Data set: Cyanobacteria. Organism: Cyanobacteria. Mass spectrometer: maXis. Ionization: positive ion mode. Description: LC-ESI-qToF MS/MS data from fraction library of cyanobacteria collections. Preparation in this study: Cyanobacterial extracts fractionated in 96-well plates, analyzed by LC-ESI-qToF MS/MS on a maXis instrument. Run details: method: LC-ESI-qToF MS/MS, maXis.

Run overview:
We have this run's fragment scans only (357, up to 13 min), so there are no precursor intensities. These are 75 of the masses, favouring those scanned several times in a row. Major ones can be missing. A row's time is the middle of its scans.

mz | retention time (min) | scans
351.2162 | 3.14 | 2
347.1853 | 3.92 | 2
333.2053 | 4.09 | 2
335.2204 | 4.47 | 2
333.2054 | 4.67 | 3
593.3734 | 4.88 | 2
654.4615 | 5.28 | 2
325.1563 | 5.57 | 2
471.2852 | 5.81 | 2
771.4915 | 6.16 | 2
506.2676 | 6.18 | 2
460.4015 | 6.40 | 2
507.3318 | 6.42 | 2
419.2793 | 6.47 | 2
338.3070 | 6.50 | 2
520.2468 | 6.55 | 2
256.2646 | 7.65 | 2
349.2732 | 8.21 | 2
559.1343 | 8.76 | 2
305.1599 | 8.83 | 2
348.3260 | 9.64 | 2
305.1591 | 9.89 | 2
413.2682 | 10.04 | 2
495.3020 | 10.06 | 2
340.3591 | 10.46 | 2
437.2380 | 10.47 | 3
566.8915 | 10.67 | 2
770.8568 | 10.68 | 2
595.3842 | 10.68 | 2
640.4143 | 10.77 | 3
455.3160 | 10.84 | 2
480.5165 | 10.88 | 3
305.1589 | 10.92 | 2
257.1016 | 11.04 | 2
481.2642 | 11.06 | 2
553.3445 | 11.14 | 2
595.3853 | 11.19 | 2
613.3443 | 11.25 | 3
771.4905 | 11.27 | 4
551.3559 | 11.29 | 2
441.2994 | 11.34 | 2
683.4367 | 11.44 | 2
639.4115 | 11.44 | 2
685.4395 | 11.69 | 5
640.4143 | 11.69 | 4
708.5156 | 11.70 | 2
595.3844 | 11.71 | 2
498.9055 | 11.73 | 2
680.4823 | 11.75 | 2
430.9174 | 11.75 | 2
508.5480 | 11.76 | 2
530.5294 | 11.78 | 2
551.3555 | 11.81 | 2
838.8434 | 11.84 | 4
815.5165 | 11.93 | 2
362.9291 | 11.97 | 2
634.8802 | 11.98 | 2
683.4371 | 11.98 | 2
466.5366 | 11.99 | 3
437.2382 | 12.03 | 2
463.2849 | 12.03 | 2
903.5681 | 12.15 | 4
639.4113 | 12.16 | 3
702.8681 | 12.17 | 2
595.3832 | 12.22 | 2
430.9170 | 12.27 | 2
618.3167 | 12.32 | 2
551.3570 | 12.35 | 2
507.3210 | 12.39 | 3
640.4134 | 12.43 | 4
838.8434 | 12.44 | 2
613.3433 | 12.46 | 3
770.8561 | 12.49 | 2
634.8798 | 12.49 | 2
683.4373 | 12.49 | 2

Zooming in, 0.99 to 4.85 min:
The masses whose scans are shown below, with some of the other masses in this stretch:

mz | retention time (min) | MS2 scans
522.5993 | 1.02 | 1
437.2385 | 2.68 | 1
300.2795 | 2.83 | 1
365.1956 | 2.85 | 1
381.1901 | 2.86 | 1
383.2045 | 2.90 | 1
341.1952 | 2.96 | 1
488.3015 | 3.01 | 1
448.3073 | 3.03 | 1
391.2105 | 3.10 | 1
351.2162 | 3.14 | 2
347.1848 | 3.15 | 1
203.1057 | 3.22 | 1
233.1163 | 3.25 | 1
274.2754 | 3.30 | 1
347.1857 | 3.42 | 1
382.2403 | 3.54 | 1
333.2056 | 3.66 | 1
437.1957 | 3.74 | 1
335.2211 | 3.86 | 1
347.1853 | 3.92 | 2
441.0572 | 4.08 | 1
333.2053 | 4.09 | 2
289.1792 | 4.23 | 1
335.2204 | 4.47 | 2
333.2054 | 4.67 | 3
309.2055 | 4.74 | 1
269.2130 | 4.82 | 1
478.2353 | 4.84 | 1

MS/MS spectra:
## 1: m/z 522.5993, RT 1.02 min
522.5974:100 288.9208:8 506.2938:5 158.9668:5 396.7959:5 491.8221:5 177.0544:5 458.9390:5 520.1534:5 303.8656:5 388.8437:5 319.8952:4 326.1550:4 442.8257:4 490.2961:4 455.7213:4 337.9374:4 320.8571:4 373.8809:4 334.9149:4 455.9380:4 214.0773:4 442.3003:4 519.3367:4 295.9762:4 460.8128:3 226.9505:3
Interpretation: Tentative composition C36H76N+. A better scan would help confirm this.

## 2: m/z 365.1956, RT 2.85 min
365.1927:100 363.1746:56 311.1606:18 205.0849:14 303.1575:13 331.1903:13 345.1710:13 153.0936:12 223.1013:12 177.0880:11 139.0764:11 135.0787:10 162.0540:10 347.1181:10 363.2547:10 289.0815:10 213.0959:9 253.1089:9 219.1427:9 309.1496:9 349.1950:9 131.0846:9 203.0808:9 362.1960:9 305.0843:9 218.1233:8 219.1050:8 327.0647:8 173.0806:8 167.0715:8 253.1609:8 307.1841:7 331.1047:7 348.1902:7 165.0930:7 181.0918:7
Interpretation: Tentative composition C18H30NaO6+. A better scan would help confirm this.

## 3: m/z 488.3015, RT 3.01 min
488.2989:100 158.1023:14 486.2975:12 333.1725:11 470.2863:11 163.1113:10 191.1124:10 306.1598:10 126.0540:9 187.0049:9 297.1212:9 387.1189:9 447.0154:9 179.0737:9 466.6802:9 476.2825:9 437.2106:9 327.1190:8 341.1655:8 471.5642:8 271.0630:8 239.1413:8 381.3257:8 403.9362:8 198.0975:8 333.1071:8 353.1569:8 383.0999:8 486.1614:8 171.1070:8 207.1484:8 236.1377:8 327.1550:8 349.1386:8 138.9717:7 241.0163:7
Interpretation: Tentative composition C26H43NNaO6+. A better scan would help confirm this.

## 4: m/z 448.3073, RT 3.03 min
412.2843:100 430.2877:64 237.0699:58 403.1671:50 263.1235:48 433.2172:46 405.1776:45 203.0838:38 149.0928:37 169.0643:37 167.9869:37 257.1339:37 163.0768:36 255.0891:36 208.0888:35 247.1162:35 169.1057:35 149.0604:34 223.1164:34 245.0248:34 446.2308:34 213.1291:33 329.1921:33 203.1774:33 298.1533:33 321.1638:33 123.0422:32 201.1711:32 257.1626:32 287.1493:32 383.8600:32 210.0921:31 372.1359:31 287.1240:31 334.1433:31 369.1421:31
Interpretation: Ion formula C26H42NO5+; adduct and structure open. A better scan would help confirm this.

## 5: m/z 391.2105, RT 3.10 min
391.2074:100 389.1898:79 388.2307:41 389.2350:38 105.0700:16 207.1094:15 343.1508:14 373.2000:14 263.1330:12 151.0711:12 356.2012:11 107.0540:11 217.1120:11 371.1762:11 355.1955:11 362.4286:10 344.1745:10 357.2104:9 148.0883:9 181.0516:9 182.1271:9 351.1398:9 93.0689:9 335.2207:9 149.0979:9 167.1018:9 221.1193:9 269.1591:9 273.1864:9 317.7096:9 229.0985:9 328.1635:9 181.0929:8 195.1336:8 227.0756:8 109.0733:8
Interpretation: Tentative composition C22H31O6+. A better scan would help confirm this. Much of the strong signal is not assigned to this ion.

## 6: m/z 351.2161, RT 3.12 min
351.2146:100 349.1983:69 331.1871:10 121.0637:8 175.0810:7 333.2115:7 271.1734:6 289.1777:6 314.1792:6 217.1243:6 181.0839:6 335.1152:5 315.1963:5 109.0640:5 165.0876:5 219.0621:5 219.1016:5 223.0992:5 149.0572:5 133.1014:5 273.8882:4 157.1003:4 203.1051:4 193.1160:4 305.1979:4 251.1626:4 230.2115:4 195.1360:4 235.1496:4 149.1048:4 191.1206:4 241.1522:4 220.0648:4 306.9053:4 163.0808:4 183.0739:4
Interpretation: Tentative composition C20H31O5+.

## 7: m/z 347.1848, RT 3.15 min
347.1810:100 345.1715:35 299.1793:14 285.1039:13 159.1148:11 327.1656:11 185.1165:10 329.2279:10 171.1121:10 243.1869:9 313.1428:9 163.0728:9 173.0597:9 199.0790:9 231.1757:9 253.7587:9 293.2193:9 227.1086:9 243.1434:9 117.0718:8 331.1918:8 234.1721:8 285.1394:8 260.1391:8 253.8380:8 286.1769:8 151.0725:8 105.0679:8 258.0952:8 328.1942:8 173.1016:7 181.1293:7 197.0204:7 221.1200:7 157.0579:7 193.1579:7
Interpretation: Tentative composition C20H27O5+.

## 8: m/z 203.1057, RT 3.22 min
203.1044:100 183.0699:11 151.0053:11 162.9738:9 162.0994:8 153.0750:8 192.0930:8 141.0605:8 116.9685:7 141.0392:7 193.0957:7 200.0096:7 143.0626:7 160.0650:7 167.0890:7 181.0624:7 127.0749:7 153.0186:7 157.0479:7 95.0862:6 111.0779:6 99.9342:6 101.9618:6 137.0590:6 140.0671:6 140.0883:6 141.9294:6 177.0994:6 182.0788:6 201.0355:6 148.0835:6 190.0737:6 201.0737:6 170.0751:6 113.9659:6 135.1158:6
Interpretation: Ion formula C11H16NaO2+; adduct and structure open. This ion alone may not settle the call.

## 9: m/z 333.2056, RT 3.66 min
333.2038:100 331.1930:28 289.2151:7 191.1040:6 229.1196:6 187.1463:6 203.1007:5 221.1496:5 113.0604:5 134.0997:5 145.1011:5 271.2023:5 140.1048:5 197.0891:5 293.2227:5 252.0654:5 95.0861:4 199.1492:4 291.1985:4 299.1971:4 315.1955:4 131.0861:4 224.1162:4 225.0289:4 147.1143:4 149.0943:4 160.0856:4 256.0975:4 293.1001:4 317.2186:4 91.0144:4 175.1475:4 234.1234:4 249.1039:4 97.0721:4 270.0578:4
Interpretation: Tentative composition C20H29O4+.

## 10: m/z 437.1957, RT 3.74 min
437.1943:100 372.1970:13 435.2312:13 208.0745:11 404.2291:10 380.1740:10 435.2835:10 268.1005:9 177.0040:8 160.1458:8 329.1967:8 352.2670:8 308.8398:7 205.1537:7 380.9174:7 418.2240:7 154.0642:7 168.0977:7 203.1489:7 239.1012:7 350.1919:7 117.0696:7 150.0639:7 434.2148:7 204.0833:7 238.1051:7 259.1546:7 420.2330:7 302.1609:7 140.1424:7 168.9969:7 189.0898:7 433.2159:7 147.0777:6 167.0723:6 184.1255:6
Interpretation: Tentative composition C24H30NaO6+. This ion alone may not settle the call.

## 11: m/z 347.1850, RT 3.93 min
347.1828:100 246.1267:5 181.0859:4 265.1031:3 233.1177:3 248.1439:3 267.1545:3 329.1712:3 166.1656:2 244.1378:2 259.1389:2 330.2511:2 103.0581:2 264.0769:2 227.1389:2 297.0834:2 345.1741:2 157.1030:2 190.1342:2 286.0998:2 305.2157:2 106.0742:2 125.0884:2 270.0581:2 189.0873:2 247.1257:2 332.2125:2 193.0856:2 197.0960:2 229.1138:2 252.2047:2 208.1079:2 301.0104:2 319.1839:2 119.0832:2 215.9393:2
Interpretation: Tentative composition C20H27O5+.

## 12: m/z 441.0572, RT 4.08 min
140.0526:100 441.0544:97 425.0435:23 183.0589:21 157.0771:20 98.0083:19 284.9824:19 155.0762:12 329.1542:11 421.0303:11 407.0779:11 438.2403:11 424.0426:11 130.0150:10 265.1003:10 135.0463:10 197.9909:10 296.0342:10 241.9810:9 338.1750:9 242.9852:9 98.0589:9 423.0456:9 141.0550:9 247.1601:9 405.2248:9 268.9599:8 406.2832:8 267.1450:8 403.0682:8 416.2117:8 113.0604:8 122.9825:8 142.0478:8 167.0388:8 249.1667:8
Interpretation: [M+H]+ of C18H12ClF3N4O4; best candidate, uncertain: Delafloxacin, Nc1nc(-n2cc(C(=O)O)c(=O)c3cc(F)c(N4CC(O)C4)c(Cl)c32)c(F)cc1F.
Assigned peaks: 98.0589: C5H8NO+ | 113.0604: C6H9O2+ | 140.0526: C4H8F2NO2+ | 423.0456: C18H11ClF3N4O3+ | 441.0544: C18H13ClF3N4O4+ precursor
Ranked candidates for C18H12ClF3N4O4 [M+H]+: Delafloxacin, Nc1nc(-n2cc(C(=O)O)c(=O)c3cc(F)c(N4CC(O)C4)c(Cl)c32)c(F)cc1F (0.58) | other (0.42)

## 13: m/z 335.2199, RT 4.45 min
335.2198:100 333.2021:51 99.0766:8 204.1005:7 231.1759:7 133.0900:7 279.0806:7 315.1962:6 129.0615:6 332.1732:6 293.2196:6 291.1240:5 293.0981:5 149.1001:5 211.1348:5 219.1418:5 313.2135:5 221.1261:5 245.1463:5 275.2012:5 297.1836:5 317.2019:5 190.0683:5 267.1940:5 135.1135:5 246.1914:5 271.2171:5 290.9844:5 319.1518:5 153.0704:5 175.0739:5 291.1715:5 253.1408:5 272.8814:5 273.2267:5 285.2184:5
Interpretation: Tentative composition C20H31O4+. A better scan would help confirm this.

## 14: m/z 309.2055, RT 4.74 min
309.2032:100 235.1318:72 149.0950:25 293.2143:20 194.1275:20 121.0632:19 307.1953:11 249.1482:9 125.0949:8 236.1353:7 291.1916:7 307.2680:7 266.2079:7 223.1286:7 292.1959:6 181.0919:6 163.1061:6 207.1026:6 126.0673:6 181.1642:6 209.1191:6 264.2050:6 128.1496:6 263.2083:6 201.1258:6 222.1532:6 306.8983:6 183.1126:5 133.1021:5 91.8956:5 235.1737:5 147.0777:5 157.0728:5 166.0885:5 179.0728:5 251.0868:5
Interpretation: Tentative composition C18H29O4+.
Assigned peaks: 121.0632: C8H9O+ | 125.0949: C8H13O+ | 133.1021: C10H13+ | 149.0950: C10H13O+ | 207.1026: C12H15O3+ | 209.1191: C12H17O3+ | 235.1318: C14H19O3+ | 249.1482: C15H21O3+ | 309.2032: C18H29O4+ precursor

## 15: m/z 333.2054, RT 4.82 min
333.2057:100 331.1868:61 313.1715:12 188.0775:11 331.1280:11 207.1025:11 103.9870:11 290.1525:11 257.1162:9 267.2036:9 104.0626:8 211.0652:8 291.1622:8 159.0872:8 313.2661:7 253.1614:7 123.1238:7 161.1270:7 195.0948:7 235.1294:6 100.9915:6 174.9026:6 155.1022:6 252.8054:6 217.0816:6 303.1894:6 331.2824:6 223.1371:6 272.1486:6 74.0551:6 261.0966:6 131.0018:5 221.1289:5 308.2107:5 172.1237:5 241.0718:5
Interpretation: Tentative composition C18H30NaO4+. A better scan would help confirm this.

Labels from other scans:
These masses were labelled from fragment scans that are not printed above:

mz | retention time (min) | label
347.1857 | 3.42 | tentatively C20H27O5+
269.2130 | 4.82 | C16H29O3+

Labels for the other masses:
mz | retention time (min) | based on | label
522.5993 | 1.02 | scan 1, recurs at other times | tentatively C36H76N+ (perhaps background, or a peak's tail)
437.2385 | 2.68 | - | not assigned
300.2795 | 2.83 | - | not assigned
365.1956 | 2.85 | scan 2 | tentatively C18H30NaO6+
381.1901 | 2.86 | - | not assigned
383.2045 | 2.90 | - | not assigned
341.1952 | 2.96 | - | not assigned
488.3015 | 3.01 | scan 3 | tentatively C26H43NNaO6+
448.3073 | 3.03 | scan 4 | probably C26H42NO5+
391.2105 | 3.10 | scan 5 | tentatively C22H31O6+ (the spectrum may be mixed)
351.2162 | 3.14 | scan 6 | tentatively C20H31O5+
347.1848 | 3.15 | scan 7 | tentatively C20H27O5+
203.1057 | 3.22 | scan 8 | probably C11H16NaO2+
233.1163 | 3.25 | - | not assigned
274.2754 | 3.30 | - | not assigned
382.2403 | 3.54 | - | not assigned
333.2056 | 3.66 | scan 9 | tentatively C20H29O4+
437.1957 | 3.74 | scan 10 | tentatively C24H30NaO6+
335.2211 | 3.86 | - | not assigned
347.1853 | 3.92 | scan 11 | tentatively C20H27O5+
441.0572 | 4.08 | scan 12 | tentatively Delafloxacin, C18H12ClF3N4O4 [M+H]+
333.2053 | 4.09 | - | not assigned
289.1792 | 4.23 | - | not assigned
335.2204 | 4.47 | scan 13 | tentatively C20H31O4+
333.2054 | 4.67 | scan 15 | tentatively C18H30NaO4+
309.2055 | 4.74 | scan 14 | tentatively C18H29O4+
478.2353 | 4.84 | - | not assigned